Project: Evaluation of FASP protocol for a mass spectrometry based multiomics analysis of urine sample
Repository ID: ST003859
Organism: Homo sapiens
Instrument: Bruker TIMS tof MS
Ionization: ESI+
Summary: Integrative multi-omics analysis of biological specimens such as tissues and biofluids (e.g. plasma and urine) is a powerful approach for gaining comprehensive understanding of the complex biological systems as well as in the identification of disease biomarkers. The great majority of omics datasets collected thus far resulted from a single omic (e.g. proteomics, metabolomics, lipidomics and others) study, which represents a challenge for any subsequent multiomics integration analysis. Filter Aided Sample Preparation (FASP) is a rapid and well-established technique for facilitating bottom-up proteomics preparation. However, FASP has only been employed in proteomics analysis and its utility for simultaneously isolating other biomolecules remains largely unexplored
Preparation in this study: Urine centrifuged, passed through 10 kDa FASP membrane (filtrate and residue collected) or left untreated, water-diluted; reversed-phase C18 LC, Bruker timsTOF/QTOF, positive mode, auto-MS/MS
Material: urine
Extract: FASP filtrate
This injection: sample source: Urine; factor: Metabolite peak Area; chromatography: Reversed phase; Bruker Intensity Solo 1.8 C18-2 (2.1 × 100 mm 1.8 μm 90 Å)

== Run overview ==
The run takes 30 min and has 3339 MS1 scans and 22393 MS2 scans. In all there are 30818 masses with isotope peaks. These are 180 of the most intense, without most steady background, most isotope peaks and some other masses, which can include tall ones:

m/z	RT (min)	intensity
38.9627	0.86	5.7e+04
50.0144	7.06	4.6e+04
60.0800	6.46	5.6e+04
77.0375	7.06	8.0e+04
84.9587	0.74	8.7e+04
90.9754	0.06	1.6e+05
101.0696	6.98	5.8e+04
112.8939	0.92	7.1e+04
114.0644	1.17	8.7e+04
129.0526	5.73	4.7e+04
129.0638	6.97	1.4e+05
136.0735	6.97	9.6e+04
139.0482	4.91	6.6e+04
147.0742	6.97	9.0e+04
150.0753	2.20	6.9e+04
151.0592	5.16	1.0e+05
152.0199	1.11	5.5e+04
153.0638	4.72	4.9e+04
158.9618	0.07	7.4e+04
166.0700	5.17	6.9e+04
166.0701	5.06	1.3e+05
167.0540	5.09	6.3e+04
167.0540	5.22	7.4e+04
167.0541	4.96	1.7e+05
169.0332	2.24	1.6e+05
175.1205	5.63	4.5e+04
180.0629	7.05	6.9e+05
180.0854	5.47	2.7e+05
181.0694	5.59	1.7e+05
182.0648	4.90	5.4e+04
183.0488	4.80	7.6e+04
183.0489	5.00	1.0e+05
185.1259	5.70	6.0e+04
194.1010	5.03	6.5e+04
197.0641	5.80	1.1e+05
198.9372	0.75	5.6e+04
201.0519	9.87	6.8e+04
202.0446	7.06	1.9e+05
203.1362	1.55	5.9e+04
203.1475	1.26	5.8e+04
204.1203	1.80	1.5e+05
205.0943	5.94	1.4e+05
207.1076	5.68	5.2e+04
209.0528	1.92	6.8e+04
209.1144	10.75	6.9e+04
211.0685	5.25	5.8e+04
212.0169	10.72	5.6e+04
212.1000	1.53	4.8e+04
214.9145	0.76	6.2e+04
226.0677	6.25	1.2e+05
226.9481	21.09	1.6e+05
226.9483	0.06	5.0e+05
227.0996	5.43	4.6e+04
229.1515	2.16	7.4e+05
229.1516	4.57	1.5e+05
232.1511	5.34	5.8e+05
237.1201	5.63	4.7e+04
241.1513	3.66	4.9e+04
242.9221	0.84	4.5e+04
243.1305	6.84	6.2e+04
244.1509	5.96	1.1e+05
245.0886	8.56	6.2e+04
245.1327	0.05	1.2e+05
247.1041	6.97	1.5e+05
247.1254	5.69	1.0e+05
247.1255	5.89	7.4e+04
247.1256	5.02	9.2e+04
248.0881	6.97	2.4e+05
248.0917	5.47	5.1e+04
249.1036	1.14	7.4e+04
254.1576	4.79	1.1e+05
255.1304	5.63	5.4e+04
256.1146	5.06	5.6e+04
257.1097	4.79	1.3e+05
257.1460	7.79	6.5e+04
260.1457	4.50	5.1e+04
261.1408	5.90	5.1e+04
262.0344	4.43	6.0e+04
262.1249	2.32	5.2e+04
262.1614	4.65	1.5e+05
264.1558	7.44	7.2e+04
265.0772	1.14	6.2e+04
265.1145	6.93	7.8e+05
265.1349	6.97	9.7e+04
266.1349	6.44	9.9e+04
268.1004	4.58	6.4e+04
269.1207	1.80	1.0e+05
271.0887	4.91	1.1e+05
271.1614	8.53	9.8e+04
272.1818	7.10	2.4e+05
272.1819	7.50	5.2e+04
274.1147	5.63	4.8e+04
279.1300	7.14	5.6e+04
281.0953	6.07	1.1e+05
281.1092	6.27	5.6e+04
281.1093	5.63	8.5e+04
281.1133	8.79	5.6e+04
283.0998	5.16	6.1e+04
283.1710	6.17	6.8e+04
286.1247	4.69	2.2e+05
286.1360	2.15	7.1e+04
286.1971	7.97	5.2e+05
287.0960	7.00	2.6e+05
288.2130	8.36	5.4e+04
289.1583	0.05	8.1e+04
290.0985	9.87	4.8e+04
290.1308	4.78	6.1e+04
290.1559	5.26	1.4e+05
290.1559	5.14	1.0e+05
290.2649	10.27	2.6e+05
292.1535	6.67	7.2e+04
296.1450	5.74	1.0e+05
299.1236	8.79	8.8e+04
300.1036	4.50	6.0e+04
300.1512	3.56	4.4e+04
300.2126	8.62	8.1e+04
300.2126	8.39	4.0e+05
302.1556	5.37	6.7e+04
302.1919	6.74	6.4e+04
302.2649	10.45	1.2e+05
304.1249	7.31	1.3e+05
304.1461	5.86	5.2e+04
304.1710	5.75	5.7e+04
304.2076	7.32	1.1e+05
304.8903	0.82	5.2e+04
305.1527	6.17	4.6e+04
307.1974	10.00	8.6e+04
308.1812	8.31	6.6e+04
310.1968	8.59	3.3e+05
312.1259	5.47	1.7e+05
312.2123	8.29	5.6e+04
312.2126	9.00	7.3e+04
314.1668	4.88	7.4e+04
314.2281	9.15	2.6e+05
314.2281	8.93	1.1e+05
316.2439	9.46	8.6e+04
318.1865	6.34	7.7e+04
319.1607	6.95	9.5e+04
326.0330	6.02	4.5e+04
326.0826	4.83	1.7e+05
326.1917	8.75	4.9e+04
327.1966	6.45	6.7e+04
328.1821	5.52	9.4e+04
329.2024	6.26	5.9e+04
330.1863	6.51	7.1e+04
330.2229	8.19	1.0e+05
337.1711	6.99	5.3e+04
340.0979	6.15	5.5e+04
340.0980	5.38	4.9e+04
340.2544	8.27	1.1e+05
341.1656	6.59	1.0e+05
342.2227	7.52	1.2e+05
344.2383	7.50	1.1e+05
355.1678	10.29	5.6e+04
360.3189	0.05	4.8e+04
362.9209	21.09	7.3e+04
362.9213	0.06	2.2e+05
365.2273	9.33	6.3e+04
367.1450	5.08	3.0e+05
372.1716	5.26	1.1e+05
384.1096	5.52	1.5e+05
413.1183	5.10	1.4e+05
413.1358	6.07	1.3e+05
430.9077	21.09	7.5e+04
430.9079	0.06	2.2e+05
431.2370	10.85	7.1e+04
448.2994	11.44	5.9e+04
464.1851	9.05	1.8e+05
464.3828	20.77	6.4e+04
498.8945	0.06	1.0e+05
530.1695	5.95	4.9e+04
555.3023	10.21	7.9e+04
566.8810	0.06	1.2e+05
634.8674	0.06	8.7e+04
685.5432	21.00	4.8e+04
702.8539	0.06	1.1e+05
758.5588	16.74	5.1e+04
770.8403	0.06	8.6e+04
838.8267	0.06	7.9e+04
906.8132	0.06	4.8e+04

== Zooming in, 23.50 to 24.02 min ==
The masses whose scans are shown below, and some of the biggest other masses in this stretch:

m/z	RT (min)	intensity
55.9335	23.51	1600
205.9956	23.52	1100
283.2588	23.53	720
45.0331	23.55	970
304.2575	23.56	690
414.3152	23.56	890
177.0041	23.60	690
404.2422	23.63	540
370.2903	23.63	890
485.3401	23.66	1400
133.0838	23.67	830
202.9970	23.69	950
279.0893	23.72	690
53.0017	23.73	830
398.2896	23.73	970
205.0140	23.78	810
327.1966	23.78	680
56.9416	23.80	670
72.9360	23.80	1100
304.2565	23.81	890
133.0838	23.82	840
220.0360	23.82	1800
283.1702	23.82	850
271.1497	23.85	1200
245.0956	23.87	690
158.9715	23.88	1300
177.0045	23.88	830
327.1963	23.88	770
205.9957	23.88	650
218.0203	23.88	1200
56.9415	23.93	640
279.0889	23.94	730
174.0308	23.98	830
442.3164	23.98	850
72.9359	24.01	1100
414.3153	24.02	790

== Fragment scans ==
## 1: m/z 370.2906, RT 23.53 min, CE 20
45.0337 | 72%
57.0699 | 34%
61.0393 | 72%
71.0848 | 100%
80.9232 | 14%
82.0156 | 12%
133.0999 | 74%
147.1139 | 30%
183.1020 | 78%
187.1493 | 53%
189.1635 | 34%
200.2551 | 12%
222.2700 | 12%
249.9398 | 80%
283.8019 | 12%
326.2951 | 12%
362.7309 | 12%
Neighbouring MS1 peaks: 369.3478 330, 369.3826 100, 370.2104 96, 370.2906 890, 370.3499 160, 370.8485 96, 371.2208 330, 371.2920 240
By mass alone: 71.0848 C5H11+, 57.0699 C4H9+, 45.0337 C2H5O+.

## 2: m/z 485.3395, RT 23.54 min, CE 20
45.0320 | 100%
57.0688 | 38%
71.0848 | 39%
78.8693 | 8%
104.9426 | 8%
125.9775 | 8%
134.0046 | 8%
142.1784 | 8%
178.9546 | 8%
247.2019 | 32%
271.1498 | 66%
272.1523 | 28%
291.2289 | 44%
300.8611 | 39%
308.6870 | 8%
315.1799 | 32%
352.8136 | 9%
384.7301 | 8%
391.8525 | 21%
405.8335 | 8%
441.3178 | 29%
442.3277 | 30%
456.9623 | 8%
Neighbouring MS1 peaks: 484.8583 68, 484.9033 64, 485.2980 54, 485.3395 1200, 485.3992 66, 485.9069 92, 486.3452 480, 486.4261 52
By mass alone: 71.0848 C5H11+, 57.0688 C4H9+, 45.0320 C2H5O+. Ranked ion formulas (unconfirmed): C27H49O7+ 0.11.

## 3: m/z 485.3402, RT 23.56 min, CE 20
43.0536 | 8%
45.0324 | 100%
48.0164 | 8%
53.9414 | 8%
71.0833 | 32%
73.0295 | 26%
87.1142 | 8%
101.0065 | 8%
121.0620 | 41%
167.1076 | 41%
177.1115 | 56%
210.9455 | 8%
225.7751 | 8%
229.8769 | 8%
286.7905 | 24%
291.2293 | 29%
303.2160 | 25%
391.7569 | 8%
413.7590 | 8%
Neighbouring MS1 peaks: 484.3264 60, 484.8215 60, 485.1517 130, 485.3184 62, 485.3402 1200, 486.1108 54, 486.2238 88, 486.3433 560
By mass alone: 73.0295 C3H5O2+, 71.0833 C5H11+, 45.0324 C2H5O+, 43.0536 C3H7+. Ranked ion formulas (unconfirmed): C25H50NaO7+ 0.33.

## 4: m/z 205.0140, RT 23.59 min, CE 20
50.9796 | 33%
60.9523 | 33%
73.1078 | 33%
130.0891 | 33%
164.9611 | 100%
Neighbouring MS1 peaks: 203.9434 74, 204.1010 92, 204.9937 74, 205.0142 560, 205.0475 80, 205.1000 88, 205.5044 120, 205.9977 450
Likely inorganic or metal-containing ion.

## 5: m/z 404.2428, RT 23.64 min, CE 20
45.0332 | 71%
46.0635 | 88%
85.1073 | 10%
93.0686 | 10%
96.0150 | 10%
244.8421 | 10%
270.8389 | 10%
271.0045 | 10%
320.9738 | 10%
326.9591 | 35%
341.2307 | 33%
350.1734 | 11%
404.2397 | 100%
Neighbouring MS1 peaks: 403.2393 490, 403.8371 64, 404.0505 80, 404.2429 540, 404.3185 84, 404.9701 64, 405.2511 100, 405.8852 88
By mass alone: 46.0635 C2H8N+, 45.0332 C2H5O+.

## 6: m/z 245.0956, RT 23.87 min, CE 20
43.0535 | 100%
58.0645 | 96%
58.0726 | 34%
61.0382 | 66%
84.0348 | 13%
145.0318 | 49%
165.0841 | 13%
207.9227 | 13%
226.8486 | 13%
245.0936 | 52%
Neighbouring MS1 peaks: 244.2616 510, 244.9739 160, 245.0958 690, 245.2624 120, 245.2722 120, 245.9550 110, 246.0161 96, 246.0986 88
By mass alone: 58.0645 C3H8N+, 43.0535 C3H7+.

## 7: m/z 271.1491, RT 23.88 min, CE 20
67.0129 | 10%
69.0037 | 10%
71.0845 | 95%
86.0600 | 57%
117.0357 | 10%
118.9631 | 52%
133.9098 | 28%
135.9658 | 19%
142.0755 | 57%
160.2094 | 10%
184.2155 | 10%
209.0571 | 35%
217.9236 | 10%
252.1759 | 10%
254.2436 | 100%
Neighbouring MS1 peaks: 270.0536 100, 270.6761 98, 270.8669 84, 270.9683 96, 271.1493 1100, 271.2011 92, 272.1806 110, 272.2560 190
By mass alone: 86.0600 C4H8NO+, 71.0845 C5H11+.

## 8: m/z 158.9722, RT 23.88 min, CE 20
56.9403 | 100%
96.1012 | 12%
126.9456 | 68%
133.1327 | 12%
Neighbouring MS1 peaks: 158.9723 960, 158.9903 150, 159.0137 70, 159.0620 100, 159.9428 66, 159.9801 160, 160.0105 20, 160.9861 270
Likely inorganic or metal-containing ion.

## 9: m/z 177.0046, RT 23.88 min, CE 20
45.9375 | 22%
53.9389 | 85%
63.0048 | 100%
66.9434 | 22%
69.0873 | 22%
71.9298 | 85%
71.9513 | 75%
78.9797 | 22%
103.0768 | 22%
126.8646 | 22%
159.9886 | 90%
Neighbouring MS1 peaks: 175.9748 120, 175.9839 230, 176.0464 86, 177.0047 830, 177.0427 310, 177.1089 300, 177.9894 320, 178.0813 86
Likely inorganic or metal-containing ion.

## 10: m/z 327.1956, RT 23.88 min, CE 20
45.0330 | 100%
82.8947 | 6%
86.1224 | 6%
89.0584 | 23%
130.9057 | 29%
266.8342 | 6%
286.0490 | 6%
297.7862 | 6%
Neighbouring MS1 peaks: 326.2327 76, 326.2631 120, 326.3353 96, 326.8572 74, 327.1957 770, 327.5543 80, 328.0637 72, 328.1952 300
[M+H]+ of C18H30O3S; a weak lead is Dodecylbenzenesulfonic acid, CCCCCCCCCCCCc1ccc(S(=O)(=O)O)cc1 or something close to it.
Assigned peaks:
45.0330: C2H5O+

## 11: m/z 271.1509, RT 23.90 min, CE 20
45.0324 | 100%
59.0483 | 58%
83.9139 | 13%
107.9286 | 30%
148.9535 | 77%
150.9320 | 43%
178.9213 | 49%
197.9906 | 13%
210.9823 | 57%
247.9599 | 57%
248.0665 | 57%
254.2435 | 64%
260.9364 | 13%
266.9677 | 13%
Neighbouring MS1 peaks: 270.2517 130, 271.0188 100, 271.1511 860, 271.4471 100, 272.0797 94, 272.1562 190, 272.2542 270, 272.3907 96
By mass alone: 59.0483 C3H7O+, 45.0324 C2H5O+.

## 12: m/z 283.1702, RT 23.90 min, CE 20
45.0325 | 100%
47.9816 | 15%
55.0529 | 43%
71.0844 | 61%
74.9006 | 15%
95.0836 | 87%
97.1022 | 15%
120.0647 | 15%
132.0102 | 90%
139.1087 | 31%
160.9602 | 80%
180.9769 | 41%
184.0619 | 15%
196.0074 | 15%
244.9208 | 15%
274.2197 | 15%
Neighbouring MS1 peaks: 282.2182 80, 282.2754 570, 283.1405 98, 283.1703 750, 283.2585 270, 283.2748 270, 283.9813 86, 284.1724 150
By mass alone: 120.0647 C4H10NO3+, 97.1022 C7H13+, 71.0844 C5H11+, 55.0529 C4H7+, 45.0325 C2H5O+. The spectrum may be mixed.

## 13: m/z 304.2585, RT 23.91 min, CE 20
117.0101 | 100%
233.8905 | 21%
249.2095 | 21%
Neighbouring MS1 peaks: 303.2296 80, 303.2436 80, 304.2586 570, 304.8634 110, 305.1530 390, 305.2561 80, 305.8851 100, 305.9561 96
Ion formula probably C18H35NNaO+. Another ion of the same compound would help confirm this. Some main peaks are unassigned, so the spectrum may be mixed.

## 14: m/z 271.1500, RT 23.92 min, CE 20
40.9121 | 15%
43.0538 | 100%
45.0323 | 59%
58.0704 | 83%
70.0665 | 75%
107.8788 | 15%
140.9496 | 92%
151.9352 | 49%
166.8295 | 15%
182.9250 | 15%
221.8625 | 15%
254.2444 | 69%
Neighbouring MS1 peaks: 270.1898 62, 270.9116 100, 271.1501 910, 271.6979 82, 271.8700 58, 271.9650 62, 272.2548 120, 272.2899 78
By mass alone: 70.0665 C4H8N+, 45.0323 C2H5O+, 43.0538 C3H7+. Possible markers: 70.0665 (proline immonium).

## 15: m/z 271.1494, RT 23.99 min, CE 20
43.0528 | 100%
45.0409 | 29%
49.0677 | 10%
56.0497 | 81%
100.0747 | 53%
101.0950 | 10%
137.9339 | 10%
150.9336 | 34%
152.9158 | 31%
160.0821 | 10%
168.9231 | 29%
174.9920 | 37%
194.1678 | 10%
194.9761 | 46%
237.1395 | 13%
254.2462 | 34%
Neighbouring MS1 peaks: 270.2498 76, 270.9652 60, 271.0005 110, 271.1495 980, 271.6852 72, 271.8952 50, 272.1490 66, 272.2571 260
By mass alone: 56.0497 C3H6N+, 43.0528 C3H7+.

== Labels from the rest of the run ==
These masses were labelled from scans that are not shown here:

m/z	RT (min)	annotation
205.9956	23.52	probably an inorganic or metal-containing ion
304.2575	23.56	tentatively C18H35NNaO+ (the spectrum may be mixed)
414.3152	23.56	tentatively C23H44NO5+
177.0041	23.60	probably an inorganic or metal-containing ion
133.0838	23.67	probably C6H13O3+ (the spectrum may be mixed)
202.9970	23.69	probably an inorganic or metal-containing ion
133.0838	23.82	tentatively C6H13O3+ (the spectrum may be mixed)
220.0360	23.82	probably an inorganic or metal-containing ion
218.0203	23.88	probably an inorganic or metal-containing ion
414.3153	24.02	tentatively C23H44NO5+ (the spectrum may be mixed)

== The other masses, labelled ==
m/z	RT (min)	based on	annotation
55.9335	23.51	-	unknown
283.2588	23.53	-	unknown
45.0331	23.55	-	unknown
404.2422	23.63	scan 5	unknown
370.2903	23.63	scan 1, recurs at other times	unknown (perhaps background, or a peak's tail)
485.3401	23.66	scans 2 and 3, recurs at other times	unknown (perhaps background, or a peak's tail)
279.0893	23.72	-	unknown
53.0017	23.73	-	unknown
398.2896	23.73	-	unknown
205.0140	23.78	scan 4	probably an inorganic or metal-containing ion
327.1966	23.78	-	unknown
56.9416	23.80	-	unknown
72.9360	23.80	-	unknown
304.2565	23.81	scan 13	tentatively C18H35NNaO+ (the spectrum may be mixed)
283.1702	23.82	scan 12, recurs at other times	unknown (perhaps background, or a peak's tail)
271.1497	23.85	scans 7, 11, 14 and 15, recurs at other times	unknown (perhaps background, or a peak's tail)
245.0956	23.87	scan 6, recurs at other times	unknown (perhaps background, or a peak's tail)
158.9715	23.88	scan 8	probably an inorganic or metal-containing ion
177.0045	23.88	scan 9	probably an inorganic or metal-containing ion
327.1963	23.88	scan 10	tentatively Dodecylbenzenesulfonic acid or an isomer, C18H30O3S [M+H]+, usually a lab contaminant
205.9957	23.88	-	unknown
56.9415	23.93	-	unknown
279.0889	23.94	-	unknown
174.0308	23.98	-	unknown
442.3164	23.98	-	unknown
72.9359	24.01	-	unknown